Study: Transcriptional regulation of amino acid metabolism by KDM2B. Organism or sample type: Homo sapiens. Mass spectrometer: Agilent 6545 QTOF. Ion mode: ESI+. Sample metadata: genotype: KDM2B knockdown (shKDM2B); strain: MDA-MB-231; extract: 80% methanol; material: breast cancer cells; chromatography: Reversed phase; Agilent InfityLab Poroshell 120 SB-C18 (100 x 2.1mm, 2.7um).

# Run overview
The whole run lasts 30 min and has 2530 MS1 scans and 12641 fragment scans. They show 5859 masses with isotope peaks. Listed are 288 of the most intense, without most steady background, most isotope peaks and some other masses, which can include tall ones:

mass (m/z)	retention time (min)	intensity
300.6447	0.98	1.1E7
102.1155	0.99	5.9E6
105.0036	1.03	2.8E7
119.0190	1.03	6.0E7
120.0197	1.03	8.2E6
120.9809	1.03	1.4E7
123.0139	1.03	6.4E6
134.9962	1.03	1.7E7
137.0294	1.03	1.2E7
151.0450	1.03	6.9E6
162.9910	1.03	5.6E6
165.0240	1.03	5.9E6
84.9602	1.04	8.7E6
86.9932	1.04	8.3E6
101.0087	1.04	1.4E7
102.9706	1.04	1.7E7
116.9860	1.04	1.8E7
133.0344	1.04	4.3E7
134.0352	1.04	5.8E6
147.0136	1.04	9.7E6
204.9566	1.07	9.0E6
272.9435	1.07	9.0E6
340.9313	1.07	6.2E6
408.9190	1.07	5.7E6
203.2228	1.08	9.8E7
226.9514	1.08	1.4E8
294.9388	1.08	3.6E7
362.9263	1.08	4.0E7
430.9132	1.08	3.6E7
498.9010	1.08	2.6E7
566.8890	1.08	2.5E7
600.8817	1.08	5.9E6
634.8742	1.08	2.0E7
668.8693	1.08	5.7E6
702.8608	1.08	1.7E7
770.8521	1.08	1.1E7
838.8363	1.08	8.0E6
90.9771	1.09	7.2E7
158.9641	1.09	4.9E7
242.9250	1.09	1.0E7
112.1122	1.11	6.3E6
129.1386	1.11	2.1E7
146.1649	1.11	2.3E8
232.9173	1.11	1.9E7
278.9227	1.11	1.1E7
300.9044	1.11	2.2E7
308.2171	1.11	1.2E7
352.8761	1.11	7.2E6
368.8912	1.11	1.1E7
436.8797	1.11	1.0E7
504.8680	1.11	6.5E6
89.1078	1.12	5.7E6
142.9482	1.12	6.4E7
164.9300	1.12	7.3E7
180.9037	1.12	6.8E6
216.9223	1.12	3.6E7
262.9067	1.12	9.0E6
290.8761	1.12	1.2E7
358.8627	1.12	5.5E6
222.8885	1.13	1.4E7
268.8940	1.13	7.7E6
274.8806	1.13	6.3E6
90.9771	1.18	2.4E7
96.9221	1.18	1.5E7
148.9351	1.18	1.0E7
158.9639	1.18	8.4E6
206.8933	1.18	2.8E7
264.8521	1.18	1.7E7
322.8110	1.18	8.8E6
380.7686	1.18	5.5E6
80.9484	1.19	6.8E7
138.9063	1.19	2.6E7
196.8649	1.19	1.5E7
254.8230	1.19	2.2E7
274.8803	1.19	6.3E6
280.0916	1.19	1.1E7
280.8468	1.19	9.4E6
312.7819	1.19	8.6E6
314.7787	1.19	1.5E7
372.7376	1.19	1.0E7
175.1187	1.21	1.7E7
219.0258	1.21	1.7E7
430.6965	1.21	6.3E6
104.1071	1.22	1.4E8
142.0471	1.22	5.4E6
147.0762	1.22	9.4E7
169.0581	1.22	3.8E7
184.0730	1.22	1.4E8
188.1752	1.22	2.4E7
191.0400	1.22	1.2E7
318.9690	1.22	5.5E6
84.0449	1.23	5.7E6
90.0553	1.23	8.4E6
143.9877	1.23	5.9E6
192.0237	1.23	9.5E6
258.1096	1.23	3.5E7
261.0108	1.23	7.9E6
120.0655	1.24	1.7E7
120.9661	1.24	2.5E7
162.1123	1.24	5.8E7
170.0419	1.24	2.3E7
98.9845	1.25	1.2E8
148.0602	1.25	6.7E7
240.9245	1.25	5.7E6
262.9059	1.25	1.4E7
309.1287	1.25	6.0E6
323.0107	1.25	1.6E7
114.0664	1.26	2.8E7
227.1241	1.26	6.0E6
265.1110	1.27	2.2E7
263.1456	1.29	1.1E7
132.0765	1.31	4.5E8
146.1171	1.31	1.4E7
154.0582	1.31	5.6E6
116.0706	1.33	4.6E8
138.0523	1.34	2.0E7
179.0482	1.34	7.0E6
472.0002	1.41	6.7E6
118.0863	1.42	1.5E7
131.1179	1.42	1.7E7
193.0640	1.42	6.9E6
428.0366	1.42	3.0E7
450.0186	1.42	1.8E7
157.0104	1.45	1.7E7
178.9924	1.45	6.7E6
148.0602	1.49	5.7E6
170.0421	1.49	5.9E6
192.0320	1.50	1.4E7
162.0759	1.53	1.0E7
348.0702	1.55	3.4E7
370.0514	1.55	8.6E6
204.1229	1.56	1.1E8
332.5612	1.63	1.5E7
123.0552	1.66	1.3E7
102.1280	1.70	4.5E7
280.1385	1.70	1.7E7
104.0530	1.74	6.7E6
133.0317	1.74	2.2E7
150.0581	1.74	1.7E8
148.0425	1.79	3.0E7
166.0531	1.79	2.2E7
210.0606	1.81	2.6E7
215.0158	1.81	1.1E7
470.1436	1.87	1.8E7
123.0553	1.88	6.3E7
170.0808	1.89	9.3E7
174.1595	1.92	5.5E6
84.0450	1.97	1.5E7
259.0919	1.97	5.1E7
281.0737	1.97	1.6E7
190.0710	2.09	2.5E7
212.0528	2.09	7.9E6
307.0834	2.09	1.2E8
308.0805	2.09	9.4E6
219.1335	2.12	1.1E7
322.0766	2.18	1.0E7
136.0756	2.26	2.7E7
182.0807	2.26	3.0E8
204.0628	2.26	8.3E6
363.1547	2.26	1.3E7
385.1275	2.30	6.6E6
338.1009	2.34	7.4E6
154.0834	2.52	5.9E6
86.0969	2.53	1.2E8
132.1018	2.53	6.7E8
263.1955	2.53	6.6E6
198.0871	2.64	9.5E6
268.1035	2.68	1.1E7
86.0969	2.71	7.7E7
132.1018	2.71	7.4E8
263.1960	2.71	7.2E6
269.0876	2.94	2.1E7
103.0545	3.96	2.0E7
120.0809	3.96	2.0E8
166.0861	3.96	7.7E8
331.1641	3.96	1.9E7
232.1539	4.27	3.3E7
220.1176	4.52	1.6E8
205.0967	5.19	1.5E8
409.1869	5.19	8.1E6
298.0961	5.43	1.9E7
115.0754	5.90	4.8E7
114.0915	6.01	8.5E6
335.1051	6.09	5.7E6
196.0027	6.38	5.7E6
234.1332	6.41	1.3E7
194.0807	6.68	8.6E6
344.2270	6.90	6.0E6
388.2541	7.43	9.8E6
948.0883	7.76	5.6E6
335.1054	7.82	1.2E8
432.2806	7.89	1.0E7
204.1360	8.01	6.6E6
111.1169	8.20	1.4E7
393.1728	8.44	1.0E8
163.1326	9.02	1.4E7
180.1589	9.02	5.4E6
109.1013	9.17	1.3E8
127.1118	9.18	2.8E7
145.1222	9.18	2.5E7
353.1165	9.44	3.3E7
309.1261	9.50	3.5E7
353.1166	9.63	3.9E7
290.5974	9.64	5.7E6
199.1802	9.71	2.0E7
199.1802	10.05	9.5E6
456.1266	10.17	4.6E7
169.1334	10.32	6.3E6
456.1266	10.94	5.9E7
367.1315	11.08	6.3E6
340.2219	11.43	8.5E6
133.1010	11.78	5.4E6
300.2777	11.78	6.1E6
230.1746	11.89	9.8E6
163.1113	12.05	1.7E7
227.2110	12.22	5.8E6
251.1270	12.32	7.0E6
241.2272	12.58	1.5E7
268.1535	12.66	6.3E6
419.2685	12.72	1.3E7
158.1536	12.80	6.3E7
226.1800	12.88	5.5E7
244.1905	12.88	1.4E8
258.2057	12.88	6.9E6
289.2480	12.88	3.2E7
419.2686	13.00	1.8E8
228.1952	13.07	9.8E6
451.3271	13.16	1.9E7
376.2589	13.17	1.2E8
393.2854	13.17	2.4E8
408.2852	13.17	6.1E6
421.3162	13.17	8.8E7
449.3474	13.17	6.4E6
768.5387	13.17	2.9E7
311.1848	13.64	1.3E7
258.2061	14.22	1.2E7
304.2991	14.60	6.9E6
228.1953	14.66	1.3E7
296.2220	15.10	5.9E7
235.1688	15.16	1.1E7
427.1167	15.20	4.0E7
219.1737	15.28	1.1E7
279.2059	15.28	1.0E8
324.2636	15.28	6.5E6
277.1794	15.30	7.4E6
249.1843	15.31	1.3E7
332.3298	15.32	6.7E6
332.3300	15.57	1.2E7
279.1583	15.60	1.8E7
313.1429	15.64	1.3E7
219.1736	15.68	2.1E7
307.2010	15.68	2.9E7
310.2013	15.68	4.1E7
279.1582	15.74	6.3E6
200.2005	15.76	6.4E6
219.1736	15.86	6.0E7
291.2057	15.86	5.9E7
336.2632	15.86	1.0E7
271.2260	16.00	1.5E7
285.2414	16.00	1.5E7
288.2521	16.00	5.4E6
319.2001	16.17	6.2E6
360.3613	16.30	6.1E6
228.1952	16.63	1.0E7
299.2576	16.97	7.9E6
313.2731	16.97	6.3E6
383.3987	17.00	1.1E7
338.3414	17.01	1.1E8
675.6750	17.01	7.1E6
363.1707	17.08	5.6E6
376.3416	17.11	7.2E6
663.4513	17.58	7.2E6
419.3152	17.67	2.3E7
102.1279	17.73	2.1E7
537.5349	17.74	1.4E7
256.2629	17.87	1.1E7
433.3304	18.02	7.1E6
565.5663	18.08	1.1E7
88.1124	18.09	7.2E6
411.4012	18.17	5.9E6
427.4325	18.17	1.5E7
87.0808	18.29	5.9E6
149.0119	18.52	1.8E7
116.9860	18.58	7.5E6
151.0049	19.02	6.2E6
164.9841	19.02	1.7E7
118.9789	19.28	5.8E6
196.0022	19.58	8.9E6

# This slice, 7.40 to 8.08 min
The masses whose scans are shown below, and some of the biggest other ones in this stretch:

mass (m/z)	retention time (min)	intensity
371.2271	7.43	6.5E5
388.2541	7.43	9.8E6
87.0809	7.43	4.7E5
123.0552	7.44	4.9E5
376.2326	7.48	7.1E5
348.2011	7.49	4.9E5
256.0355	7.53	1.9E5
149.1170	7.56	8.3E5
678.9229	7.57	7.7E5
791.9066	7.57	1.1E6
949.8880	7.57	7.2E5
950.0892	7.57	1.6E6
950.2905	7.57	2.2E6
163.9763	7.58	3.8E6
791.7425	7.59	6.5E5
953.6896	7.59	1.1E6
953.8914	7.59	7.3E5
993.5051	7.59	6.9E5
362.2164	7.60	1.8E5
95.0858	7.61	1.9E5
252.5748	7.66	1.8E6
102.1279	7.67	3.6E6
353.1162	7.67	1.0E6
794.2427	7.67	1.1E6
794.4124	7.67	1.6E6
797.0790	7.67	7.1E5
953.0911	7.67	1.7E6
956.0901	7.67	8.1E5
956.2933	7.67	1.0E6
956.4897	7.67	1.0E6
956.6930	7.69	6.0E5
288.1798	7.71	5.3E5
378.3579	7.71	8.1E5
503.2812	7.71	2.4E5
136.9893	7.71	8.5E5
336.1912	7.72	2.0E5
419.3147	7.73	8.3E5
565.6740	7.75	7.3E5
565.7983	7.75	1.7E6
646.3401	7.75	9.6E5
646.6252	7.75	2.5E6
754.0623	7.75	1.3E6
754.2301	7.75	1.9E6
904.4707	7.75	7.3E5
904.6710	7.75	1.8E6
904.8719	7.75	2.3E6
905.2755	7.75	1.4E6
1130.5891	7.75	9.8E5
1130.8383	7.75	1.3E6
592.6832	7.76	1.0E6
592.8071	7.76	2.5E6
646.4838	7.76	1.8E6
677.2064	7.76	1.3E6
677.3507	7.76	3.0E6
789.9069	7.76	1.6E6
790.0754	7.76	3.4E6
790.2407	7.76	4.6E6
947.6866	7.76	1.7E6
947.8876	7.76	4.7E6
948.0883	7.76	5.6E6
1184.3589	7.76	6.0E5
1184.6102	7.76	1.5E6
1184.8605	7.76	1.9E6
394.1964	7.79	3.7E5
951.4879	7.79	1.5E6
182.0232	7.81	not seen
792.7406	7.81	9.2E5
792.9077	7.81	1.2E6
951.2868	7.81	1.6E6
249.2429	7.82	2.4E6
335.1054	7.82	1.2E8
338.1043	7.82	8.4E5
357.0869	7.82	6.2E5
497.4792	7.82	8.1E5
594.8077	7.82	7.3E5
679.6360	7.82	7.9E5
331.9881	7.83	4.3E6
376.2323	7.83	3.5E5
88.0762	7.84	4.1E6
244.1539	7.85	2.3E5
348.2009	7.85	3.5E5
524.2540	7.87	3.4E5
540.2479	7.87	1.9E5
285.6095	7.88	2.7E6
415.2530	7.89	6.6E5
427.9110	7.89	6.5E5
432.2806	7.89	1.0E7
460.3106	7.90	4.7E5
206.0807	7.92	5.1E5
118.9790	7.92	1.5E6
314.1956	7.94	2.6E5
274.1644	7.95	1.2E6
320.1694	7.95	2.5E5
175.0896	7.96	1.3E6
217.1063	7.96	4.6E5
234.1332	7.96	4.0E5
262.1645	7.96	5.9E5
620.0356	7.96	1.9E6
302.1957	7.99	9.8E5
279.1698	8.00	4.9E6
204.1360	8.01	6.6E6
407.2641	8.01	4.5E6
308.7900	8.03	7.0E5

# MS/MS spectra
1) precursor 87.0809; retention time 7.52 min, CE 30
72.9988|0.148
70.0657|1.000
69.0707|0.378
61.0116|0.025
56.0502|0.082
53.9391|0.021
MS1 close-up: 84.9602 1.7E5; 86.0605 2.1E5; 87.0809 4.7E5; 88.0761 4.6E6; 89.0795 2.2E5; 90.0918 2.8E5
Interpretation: Mass differences fit H2O to 69.0707. Small ions: 69.0707 C5H9+, 56.0502 C3H6N+. No formula scored well. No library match.

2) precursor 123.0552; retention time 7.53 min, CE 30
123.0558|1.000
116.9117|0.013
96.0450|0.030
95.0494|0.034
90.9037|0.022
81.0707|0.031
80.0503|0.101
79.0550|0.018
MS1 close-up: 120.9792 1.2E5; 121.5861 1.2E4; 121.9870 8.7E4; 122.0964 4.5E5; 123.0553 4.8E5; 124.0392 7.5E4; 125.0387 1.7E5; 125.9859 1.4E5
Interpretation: Likely Nicotinamide, NC(=O)c1cccnc1 or a close isomer (C6H6N2O, [M+H]+). Likely class: Pyridines and derivatives.
Candidates for C6H6N2O [M+H]+, with the chance of each: 44% Nicotinamide, NC(=O)c1cccnc1 | 5% Isonicotinamide, NC(=O)c1ccncc1 | 51% none of these
Peak assignments: 123.0558 = C6H7N2O+ precursor | 96.0450 = C5H6NO+ | 80.0503 = C5H6N+

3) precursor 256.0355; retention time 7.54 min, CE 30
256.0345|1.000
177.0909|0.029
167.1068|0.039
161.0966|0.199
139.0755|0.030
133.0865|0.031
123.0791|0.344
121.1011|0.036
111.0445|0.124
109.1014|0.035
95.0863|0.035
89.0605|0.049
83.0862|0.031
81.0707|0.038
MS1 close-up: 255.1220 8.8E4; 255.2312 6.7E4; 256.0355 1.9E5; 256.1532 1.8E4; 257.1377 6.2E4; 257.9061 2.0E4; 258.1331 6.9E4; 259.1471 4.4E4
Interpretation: Small ions: 111.0445 C6H7O2+. No formula scored well. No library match.

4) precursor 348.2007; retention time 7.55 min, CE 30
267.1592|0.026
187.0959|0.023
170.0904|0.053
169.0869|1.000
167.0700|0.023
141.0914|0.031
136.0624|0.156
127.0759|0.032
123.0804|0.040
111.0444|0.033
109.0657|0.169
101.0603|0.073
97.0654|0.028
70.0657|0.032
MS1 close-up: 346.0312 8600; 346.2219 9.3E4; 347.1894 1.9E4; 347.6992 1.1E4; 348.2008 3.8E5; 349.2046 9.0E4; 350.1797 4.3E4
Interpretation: Likely formula C16H26O7 ([M+NH4]+, ion C16H30NO7+). This scan alone may not settle the call.
Peak assignments: 169.0869 = C9H13O3+ | 123.0804 = C8H11O+ | 109.0657 = C7H9O+ | 101.0603 = C5H9O2+

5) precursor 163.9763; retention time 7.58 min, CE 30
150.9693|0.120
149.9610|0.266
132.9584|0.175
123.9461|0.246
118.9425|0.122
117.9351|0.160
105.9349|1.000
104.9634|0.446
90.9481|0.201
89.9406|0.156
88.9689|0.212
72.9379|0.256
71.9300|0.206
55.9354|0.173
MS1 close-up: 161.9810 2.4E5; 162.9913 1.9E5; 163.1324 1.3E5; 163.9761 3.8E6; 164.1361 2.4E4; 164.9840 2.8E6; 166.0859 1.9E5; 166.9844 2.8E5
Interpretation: Likely inorganic or metal-containing ion.

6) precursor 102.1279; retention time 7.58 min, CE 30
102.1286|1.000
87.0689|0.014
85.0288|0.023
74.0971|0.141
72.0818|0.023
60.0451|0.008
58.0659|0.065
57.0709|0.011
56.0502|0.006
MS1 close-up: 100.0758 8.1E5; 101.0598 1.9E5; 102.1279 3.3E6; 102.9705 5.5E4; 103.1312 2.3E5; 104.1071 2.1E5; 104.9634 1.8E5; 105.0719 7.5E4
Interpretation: [M+H]+ of C6H15N, probably Triethylamine, CCN(CC)CC. Likely class: Organonitrogen compounds.
Candidates for C6H15N [M+H]+, with the chance of each: 76% Triethylamine, CCN(CC)CC | 24% none of these
Peak assignments: 102.1286 = C6H16N+ precursor | 74.0971 = C4H12N+ | 72.0818 = C4H10N+ | 58.0659 = C3H8N+ | 57.0709 = C4H9+

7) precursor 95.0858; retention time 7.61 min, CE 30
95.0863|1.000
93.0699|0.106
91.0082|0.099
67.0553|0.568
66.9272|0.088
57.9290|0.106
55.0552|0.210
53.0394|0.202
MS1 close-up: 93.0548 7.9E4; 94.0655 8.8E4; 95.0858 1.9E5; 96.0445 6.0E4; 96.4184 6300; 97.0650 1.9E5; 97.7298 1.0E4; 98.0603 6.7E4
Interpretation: Mass differences fit C2H4 to 67.0553, C3H6 to 53.0394. Small ions: 93.0699 C7H9+. No formula scored well. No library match.

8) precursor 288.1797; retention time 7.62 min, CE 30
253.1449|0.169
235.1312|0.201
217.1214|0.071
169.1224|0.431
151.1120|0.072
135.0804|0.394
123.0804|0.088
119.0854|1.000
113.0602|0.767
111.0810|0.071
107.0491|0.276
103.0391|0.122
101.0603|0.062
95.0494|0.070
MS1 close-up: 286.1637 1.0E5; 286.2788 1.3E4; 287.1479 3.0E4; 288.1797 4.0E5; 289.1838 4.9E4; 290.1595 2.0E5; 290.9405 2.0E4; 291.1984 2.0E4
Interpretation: Likely formula C14H22O5 ([M+NH4]+, ion C14H26NO5+).
Peak assignments: 253.1449 = C14H21O4+ | 169.1224 = C10H17O2+ | 151.1120 = C10H15O+ | 135.0804 = C9H11O+ | 123.0804 = C8H11O+ | 119.0854 = C9H11+ | 113.0602 = C6H9O2+ | 111.0810 = C7H11O+ | 107.0491 = C7H7O+ | 103.0391 = C4H7O3+ | 101.0603 = C5H9O2+ | 95.0494 = C6H7O+

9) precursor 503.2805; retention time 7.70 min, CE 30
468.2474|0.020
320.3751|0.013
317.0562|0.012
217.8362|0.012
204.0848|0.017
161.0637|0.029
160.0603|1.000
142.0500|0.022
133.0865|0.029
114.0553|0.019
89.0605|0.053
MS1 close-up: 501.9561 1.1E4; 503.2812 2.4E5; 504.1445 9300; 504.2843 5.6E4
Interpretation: Tentatively O=C(O)COCC(=O)NCCOCCOCCOCCOCCOCCOCCOCCO (C20H39NO12, [M+NH4]+).
Candidates for C20H39NO12 [M+NH4]+, with the chance of each: 68% O=C(O)COCC(=O)NCCOCCOCCOCCOCCOCCOCCOCCO | 3% O=C(O)CNC(=O)COCCOCCOCCOCCOCCOCCOCCOCCO (in silico) | 29% none of these
Peak assignments: 160.0603 = C6H10NO4+ | 89.0605 = C4H9O2+

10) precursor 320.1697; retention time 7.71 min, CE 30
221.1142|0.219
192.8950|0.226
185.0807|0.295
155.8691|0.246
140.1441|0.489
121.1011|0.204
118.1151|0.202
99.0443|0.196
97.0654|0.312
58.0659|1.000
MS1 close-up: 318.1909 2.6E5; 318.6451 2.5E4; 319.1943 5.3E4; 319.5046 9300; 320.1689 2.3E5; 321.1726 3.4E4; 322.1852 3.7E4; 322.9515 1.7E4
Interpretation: Ion formula probably C14H26NO7+.
Peak assignments: 185.0807 = C9H13O4+ | 140.1441 = C9H18N+ | 121.1011 = C9H13+ | 99.0443 = C5H7O2+ | 97.0654 = C6H9O+ | 58.0659 = C3H8N+

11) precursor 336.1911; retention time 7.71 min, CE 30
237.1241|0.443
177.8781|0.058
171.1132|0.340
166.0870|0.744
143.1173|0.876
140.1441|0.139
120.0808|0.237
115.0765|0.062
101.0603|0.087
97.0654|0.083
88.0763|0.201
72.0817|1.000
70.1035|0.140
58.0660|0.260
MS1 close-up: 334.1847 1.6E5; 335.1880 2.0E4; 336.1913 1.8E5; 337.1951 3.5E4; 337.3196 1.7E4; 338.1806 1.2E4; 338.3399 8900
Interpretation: Tentatively Ala-Val-Phe, CC(N)C(=O)NC(C(=O)NC(Cc1ccccc1)C(=O)O)C(C)C or a related isomer (C17H25N3O4, [M+H]+).
Candidates for C17H25N3O4 [M+H]+, with the chance of each: 25% Ala-Val-Phe, CC(N)C(=O)NC(C(=O)NC(Cc1ccccc1)C(=O)O)C(C)C | 7% Val-Ala-Phe, CC(NC(=O)C(N)C(C)C)C(=O)NC(Cc1ccccc1)C(=O)O | 68% none of these
Peak assignments: 237.1241 = C12H17N2O3+ | 171.1132 = C8H15N2O2+ | 166.0870 = C9H12NO2+ | 140.1441 = C9H18N+ | 120.0808 = C8H10N+ | 115.0765 = C6H11O2+ | 101.0603 = C5H9O2+ | 97.0654 = C6H9O+ | 88.0763 = C4H10NO+ | 72.0817 = C4H10N+ | 58.0660 = C3H8N+

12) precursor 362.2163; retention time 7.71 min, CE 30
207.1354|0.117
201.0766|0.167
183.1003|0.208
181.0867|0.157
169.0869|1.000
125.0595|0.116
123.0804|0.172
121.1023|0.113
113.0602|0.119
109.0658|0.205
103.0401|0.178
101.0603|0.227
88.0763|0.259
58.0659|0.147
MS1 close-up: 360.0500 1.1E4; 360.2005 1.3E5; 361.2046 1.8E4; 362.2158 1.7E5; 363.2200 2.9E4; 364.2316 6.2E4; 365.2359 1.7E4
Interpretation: Ion formula probably C17H32NO7+.
Peak assignments: 201.0766 = C9H13O5+ | 181.0867 = C10H13O3+ | 169.0869 = C9H13O3+ | 125.0595 = C7H9O2+ | 123.0804 = C8H11O+ | 121.1023 = C9H13+ | 113.0602 = C6H9O2+ | 109.0658 = C7H9O+ | 103.0401 = C4H7O3+ | 101.0603 = C5H9O2+

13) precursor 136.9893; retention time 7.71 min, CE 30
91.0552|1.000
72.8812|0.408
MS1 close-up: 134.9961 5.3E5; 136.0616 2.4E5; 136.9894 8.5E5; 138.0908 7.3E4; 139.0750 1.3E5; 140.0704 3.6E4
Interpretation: Reads as iron adduct ion (FeC2H9O3+). This scan alone may not settle the call.

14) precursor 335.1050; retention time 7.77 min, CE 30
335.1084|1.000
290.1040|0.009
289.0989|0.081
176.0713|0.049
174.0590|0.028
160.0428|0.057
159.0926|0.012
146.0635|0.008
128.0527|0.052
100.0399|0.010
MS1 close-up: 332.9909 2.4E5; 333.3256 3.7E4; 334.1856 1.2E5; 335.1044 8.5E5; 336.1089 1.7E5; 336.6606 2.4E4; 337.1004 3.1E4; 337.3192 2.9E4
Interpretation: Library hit: Penicillin G; C16H18N2O4S; [M+H]+; CC1(C)SC2C(NC(=O)Cc3ccccc3)C(=O)N2C1C(=O)O.
Peak assignments: 335.1084 = C16H19N2O4S+ precursor | 176.0713 = C10H10NO2+ | 174.0590 = C7H12NO2S+ | 160.0428 = C6H10NO2S+ | 159.0926 = C10H11N2+ | 146.0635 = C6H12NOS+ | 128.0527 = C6H10NS+ | 100.0399 = C4H6NO2+

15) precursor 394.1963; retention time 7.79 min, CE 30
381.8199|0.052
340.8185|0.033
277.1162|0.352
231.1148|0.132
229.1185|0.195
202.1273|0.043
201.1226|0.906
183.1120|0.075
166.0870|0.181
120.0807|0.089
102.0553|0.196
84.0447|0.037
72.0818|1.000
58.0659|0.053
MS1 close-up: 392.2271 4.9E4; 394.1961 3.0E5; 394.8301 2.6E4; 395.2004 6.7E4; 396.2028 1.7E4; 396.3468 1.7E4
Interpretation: Tentatively Val-Glu-Phe, CC(C)C(N)C(=O)NC(CCC(=O)O)C(=O)NC(Cc1ccccc1)C(=O)O or a related isomer (C19H27N3O6, [M+H]+). Likely class: Carboxylic acids and derivatives.
Peak assignments: 229.1185 = C10H17N2O4+ | 166.0870 = C9H12NO2+ | 120.0807 = C8H10N+ | 102.0553 = C4H8NO2+ | 72.0818 = C4H10N+ | 58.0659 = C3H8N+

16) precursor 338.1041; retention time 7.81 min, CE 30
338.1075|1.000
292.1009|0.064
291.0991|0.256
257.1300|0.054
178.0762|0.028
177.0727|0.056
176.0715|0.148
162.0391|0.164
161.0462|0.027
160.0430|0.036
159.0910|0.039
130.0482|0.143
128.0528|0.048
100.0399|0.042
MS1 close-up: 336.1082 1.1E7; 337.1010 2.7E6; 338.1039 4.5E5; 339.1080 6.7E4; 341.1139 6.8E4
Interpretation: Small ions: 100.0399 C4H6NO2+. No formula scored well. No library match.

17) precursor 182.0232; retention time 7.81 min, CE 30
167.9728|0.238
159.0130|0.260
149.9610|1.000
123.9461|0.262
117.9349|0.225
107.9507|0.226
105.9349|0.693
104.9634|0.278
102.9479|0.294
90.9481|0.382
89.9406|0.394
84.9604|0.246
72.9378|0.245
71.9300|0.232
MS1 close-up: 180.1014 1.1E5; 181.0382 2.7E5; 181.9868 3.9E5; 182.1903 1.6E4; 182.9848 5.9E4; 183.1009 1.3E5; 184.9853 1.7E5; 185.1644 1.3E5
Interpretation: Ion formula probably C11H4NO2+. May be an in-source fragment. Much of the strong signal is not assigned to this ion.

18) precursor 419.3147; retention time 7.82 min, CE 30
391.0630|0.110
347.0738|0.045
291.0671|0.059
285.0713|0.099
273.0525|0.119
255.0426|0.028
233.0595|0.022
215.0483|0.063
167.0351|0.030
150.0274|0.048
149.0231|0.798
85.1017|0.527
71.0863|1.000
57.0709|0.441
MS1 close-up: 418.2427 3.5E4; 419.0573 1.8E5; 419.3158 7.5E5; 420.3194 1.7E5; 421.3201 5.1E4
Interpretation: Likely formula C26H42O4 ([M+H]+, ion C26H43O4+). The call may need more than this one scan.
Peak assignments: 149.0231 = C8H5O3+ | 85.1017 = C6H13+ | 71.0863 = C5H11+ | 57.0709 = C4H9+

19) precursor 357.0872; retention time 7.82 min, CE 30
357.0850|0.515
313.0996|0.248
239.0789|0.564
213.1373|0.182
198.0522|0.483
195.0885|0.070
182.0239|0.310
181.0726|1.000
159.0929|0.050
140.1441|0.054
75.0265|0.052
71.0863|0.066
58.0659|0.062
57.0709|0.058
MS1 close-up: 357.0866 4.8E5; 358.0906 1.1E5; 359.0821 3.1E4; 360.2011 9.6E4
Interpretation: Comes out with scan 14, and together they fit one molecule, C16H18N2O4S, as [M+H]+ there and [M+Na]+ here. Without that clue: Mass differences fit CO2 to 313.0996. Small ions: 140.1441 C9H18N+, 71.0863 C5H11+, 58.0659 C3H8N+. No formula scored well. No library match.

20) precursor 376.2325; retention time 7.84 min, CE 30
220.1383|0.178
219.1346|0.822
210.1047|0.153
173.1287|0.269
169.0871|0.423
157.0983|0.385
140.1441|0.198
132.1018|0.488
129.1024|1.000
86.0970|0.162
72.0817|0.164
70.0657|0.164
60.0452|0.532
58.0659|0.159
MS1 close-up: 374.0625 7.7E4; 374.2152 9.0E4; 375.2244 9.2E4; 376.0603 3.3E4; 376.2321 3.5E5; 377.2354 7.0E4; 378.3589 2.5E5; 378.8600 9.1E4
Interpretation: Ion formula probably C18H34NO7+. The call may need more than this one scan. Much of the strong signal is not assigned to this ion.

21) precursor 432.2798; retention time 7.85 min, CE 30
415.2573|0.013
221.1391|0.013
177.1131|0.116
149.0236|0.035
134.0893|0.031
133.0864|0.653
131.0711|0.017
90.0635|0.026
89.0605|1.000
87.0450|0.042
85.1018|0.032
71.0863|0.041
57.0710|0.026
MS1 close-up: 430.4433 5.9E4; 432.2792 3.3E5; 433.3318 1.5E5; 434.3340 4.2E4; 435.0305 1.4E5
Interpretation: [M+NH4]+ of C18H38O10, probably Nonaethylene glycol, OCCOCCOCCOCCOCCOCCOCCOCCOCCO. Likely class: Organooxygen compounds.
Candidates for C18H38O10 [M+NH4]+, with the chance of each: 87% Nonaethylene glycol, OCCOCCOCCOCCOCCOCCOCCOCCOCCO | 13% none of these
Peak assignments: 177.1131 = C8H17O4+ (*CCOCCOCCOCCO) | 133.0864 = C6H13O3+ (*CCOCCOCCO) | 89.0605 = C4H9O2+ (*CCOCCO) | 87.0450 = C4H7O2+ | 71.0863 = C5H11+

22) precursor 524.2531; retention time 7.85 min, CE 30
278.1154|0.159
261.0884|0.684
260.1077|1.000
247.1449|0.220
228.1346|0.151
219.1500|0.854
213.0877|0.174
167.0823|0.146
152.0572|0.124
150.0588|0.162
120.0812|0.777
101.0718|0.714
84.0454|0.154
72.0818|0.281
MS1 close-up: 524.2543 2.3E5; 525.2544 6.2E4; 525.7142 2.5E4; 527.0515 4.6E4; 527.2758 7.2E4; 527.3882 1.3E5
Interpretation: Likely formula C24H37N5O6S ([M+H]+, ion C24H38N5O6S+).
Candidates for C24H37N5O6S [M+H]+, with the chance of each: 22% CSCCC(NC(=O)C(CCC(N)=O)NC(=O)C(NC(=O)C(N)Cc1ccccc1)C(C)C)C(=O)O (in silico) | 78% none of these
Peak assignments: 278.1154 = C13H16N3O4+ | 261.0884 = C13H13N2O4+ | 247.1449 = C14H19N2O2+ | 228.1346 = C10H18N3O3+ | 219.1500 = C13H19N2O+ | 213.0877 = C9H13N2O4+ | 167.0823 = C8H11N2O2+ | 152.0572 = C5H6N5O+ | 150.0588 = C5H12NO2S+ | 120.0812 = C8H10N+ | 101.0718 = C4H9N2O+ | 84.0454 = C4H6NO+ | 72.0818 = C4H10N+

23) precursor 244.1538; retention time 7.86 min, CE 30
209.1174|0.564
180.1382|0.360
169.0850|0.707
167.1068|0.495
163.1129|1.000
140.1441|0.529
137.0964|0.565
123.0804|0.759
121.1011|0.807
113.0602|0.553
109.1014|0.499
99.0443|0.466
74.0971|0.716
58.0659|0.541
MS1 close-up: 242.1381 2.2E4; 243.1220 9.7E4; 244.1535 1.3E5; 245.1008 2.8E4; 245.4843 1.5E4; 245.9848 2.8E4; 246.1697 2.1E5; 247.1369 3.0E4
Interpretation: Ion formula C12H22NO4+; adduct and structure open.
Peak assignments: 209.1174 = C12H17O3+ | 180.1382 = C11H18NO+ | 167.1068 = C10H15O2+ | 163.1129 = C11H15O+ | 137.0964 = C9H13O+ | 123.0804 = C8H11O+ | 121.1011 = C9H13+ | 113.0602 = C6H9O2+ | 109.1014 = C8H13+ | 99.0443 = C5H7O2+

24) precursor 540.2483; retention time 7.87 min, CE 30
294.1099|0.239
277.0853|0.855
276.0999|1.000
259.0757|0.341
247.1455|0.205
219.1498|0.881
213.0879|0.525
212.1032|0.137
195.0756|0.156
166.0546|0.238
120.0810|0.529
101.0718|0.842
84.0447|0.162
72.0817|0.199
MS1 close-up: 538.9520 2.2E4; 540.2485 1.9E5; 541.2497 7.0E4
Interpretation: Likely formula C24H37N5O7S ([M+H]+, ion C24H38N5O7S+).
Candidates for C24H37N5O7S [M+H]+, with the chance of each: 19% CC(C)C(NC(=O)C(N)Cc1ccccc1)C(=O)NC(CCC(N)=O)C(=O)NC(CCS(C)=O)C(=O)O (in silico) | 81% none of these
Peak assignments: 294.1099 = C13H16N3O5+ | 247.1455 = C14H19N2O2+ | 219.1498 = C13H19N2O+ | 213.0879 = C9H13N2O4+ | 212.1032 = C9H14N3O3+ | 195.0756 = C7H9N5O2+• | 166.0546 = C5H12NO3S+ | 120.0810 = C8H10N+ | 101.0718 = C4H9N2O+ | 84.0447 = C4H6NO+ | 72.0817 = C4H10N+

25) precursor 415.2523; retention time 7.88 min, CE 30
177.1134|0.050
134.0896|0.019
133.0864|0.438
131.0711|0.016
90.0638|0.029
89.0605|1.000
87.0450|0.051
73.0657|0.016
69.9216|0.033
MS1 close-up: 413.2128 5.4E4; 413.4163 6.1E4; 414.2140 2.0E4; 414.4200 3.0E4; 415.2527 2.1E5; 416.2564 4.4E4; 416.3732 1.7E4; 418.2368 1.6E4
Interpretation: Elutes with scan 21, and the two masses fit one molecule, C18H38O10, as [M+NH4]+ there and [M+H]+ here. Level 3: C18H38O10 | [M+H]+ | Nonaethylene glycol or isomer | C(COCCOCCOCCO)OCCOCCOCCOCCOCCO. Compound class: Organooxygen compounds.
Peak assignments: 177.1134 = C8H17O4+ | 133.0864 = C6H13O3+ | 131.0711 = C6H11O3+ | 89.0605 = C4H9O2+ | 87.0450 = C4H7O2+

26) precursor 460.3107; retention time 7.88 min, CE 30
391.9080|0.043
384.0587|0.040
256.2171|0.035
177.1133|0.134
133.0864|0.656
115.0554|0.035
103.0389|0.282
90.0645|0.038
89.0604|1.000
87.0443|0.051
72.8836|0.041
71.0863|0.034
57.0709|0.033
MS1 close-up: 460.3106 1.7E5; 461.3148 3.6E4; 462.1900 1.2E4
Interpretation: Ion formula probably C20H46NO10+.
Candidates for C20H42O10 [M+NH4]+, with the chance of each: 24% OCCOCCOCCOCCOCCCCOCCOCCOCCOCCO | 76% none of these
Peak assignments: 177.1133 = C8H17O4+ | 133.0864 = C6H13O3+ | 103.0389 = C4H7O3+ | 89.0604 = C4H9O2+ | 87.0443 = C4H7O2+

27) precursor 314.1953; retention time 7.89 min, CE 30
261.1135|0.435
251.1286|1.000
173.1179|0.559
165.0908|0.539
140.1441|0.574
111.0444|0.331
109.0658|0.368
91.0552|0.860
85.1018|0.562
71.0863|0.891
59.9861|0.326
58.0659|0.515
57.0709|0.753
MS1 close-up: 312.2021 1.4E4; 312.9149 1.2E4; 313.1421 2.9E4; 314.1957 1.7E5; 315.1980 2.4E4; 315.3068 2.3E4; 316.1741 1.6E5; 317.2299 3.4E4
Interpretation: Ion formula probably C16H28NO5+.
Peak assignments: 251.1286 = C14H19O4+ | 173.1179 = C9H17O3+ | 165.0908 = C10H13O2+ | 140.1441 = C9H18N+ | 111.0444 = C6H7O2+ | 109.0658 = C7H9O+ | 91.0552 = C7H7+ | 85.1018 = C6H13+ | 71.0863 = C5H11+ | 58.0659 = C3H8N+ | 57.0709 = C4H9+

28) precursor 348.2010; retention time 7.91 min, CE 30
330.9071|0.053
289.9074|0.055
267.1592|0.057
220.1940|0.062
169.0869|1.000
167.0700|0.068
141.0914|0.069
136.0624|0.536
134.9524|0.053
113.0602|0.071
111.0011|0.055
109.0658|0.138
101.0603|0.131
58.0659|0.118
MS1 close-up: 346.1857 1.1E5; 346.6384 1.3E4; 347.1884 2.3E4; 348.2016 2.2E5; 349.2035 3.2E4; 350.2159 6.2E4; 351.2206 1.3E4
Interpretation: Ion formula probably C16H30NO7+. The call may need more than this one scan.
Peak assignments: 267.1592 = C15H23O4+ | 169.0869 = C9H13O3+ | 167.0700 = C9H11O3+ | 141.0914 = C8H13O2+ | 113.0602 = C6H9O2+ | 109.0658 = C7H9O+ | 101.0603 = C5H9O2+

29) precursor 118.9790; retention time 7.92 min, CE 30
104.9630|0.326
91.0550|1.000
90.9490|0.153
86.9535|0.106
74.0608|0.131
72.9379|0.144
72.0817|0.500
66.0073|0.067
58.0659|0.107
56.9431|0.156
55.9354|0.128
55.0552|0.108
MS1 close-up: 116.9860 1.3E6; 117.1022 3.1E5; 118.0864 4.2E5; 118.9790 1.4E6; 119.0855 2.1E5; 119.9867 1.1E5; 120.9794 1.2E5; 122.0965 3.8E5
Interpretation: Likely inorganic or metal-containing ion. This scan alone may not settle the call.

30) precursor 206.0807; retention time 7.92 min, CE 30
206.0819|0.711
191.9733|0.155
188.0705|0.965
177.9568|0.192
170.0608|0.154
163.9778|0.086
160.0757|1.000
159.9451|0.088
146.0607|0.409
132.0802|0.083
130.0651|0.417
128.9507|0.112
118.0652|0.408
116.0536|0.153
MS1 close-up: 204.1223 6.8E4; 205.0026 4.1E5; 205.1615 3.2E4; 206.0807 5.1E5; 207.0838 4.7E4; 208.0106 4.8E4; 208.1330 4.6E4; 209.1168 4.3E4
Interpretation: [M+H]+ of C11H11NO3, probably Indolelactic acid, O=C(O)C(O)Cc1c[nH]c2ccccc12.
Candidates for C11H11NO3 [M+H]+, with the chance of each: 88% Indolelactic acid, O=C(O)C(O)Cc1c[nH]c2ccccc12 | 12% none of these
Peak assignments: 206.0819 = C11H12NO3+ precursor | 188.0705 = C11H10NO2+ | 170.0608 = C11H8NO+ | 160.0757 = C10H10NO+ | 146.0607 = C9H8NO+ | 130.0651 = C9H8N+ indolylmethyl (quinolinium) | 118.0652 = C8H8N+ (*c1c[nH]c2ccccc12)

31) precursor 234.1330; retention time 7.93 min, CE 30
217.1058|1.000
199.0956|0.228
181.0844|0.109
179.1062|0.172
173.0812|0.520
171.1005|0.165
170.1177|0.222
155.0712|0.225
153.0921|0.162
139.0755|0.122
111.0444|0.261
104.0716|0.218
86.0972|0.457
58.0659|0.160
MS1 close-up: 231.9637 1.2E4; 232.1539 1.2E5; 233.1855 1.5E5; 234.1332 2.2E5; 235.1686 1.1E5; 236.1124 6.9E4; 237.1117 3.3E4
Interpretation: Ion formula C10H20NO5+; adduct and structure open.
Peak assignments: 173.0812 = C8H13O4+ | 170.1177 = C9H16NO2+ | 155.0712 = C8H11O3+ | 153.0921 = C9H13O2+ | 139.0755 = C8H11O2+ | 111.0444 = C6H7O2+

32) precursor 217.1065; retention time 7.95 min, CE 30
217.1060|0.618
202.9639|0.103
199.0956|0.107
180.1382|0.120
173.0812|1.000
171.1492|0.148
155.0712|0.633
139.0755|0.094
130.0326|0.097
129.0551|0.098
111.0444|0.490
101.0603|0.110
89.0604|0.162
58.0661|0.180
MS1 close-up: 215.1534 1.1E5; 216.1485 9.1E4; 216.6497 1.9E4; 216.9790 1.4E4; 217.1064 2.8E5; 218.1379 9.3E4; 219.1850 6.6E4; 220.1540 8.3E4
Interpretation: Small ions: 155.0712 C8H11O3+, 129.0551 C6H9O3+, 111.0444 C6H7O2+, 101.0603 C5H9O2+, 89.0604 C4H9O2+. No formula scored well. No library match.

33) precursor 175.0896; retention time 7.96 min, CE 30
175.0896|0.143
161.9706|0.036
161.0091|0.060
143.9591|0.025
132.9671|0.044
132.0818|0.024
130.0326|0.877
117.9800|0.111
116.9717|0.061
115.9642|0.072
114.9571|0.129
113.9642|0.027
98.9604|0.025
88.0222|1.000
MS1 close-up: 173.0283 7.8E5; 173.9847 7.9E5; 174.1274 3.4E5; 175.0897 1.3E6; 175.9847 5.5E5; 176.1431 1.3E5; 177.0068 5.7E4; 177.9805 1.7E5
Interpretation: Likely formula C7H14N2OS ([M+H]+, ion C7H15N2OS+).
Candidates for C7H14N2OS [M+H]+, with the chance of each: 37% N,N-dimethylmorpholine-4-carbothioamide, CN(C)C(=S)N1CCOCC1 | 63% none of these
Peak assignments: 175.0896 = C7H15N2OS+ precursor | 130.0326 = C5H8NOS+ | 88.0222 = C3H6NS+

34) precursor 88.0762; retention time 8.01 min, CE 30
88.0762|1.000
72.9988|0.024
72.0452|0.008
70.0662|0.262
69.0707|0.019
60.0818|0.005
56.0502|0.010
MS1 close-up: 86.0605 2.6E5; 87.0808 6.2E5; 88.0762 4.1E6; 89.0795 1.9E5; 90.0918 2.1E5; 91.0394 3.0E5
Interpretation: Mass differences fit H2O to 70.0662. No formula scored well. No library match.

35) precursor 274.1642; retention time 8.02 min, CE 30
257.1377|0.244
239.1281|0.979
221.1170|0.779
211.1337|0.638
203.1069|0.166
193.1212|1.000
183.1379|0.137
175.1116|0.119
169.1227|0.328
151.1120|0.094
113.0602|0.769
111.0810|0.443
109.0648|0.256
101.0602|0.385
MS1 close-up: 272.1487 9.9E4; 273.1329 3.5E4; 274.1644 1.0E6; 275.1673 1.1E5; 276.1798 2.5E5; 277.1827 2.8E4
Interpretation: Likely formula C13H20O5 ([M+NH4]+, ion C13H24NO5+).
Candidates for C13H20O5 [M+NH4]+, with the chance of each: 37% CC1CC(C)(C2OC(=O)C(C)C(O)C2C)OC1=O | 8% CC(=O)C1(C)CC2(O)CC(C)(C(C)=O)OC2(C)O1 | 55% none of these
Peak assignments: 239.1281 = C13H19O4+ | 211.1337 = C12H19O3+ | 203.1069 = C13H15O2+ | 183.1379 = C11H19O2+ | 175.1116 = C12H15O+ | 169.1227 = C10H17O2+ | 151.1120 = C10H15O+ | 113.0602 = C6H9O2+ | 111.0810 = C7H11O+ | 109.0648 = C7H9O+ | 101.0602 = C5H9O2+

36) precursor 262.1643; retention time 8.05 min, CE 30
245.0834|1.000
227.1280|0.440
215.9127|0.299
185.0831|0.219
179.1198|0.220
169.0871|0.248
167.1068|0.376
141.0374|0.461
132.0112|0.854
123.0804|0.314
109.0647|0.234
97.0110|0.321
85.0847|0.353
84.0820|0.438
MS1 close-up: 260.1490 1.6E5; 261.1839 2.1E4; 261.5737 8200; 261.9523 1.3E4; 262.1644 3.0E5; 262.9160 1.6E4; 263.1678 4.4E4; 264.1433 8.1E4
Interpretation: Ion formula probably C12H24NO5+. This scan alone may not settle the call.

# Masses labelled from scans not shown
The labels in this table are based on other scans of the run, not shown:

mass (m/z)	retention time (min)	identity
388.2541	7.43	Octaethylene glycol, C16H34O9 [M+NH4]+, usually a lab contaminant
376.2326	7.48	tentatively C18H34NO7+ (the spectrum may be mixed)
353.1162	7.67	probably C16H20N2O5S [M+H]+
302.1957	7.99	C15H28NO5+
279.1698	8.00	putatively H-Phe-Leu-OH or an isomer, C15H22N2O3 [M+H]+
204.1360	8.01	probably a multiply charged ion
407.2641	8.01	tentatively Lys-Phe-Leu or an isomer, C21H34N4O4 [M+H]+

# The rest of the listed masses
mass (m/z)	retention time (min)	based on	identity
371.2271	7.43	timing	probably [M+H]+ of the molecule that gives 388.2541 (Octaethylene glycol), usually a lab contaminant
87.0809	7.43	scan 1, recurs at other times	unassigned (perhaps background, or a peak's tail)
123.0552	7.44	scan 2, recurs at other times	likely Nicotinamide or an isomer, C6H6N2O [M+H]+ (perhaps background, or a peak's tail)
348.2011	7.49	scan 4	probably C16H26O7 [M+NH4]+
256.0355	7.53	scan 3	unassigned
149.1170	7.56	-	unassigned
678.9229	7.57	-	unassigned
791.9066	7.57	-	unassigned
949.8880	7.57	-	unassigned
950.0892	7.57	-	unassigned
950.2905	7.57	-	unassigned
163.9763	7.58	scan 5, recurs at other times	probably an inorganic or metal-containing ion (perhaps background, or a peak's tail)
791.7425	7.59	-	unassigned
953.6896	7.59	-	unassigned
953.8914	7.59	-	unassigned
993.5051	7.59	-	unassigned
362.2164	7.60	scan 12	tentatively C17H32NO7+
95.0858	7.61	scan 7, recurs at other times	unassigned (perhaps background, or a peak's tail)
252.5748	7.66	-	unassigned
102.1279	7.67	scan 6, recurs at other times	likely Triethylamine, C6H15N [M+H]+, usually a lab contaminant (perhaps background, or a peak's tail)
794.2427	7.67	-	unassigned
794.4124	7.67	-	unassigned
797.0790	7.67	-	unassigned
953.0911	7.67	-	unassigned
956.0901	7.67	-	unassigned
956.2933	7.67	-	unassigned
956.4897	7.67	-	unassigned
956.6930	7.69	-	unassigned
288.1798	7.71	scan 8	probably C14H22O5 [M+NH4]+
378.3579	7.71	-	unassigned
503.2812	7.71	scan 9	tentatively O=C(O)COCC(=O)NCCOCCOCCOCCOCCOCCOCCOCCO, C20H39NO12 [M+NH4]+, usually a lab contaminant
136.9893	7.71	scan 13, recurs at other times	probably an iron adduct ion (perhaps background, or a peak's tail)
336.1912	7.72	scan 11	tentatively Ala-Val-Phe or an isomer, C17H25N3O4 [M+H]+
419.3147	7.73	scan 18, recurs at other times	probably C26H42O4 [M+H]+ (perhaps background, or a peak's tail)
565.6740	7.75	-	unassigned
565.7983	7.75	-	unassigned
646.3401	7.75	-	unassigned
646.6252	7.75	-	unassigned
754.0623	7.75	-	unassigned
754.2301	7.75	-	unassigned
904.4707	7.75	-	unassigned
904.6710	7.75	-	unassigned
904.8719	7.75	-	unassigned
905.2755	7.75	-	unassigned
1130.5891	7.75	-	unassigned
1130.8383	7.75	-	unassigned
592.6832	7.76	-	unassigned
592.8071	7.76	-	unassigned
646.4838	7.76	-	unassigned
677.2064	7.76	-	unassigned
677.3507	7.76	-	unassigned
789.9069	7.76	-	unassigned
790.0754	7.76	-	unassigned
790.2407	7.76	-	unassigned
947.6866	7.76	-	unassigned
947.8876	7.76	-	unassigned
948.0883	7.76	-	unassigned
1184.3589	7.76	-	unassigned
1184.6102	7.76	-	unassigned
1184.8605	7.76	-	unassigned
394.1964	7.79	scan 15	tentatively Val-Glu-Phe or an isomer, C19H27N3O6 [M+H]+
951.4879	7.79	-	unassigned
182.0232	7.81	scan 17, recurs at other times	tentatively C11H4NO2+ (the spectrum may be mixed) (not in the survey scan, so doubtful) (perhaps background, or a peak's tail)
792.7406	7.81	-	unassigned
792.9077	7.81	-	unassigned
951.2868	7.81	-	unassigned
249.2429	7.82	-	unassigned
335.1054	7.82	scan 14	putatively Penicillin G, C16H18N2O4S [M+H]+
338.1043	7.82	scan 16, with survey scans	probably an isotope peak of 335.1054
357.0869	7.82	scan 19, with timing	probably [M+Na]+ of the molecule that gives 335.1054 (putatively Penicillin G)
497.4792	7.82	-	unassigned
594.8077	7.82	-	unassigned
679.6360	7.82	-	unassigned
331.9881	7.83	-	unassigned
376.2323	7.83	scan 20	tentatively C18H34NO7+ (the spectrum may be mixed)
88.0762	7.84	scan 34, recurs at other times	unassigned (perhaps background, or a peak's tail)
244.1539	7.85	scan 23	C12H22NO4+
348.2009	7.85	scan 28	tentatively C16H30NO7+
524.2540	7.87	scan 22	probably C24H37N5O6S [M+H]+
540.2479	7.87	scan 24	probably C24H37N5O7S [M+H]+
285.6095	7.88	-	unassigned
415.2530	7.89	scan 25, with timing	probably [M+H]+ of the molecule that gives 432.2806 (likely Nonaethylene glycol), usually a lab contaminant
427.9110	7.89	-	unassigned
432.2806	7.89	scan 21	likely Nonaethylene glycol, C18H38O10 [M+NH4]+, usually a lab contaminant
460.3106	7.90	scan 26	tentatively C20H46NO10+
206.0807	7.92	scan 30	likely Indolelactic acid, C11H11NO3 [M+H]+
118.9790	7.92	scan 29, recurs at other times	probably an inorganic or metal-containing ion (perhaps background, or a peak's tail)
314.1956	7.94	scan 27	tentatively C16H28NO5+
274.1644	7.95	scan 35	probably C13H20O5 [M+NH4]+
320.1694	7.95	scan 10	tentatively C14H26NO7+
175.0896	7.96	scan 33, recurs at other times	probably C7H14N2OS [M+H]+ (perhaps background, or a peak's tail)
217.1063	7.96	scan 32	unassigned
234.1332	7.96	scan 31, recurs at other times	C10H20NO5+ (perhaps background, or a peak's tail)
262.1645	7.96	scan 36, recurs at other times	tentatively C12H24NO5+ (perhaps background, or a peak's tail)
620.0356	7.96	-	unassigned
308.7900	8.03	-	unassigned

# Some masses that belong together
- At 7.43 min, 2 masses probably come from one molecule, Octaethylene glycol (C16H34O9), usually a lab contaminant: 388.2541 [M+NH4]+ and 371.2271 [M+H]+.
- At 7.82 min, 2 masses probably come from one molecule, putatively Penicillin G (C16H18N2O4S): 335.1054 [M+H]+ and 357.0869 [M+Na]+.
- At 7.89 min, 2 masses probably come from one molecule, likely Nonaethylene glycol (C18H38O10), usually a lab contaminant: 432.2806 [M+NH4]+ and 415.2530 [M+H]+.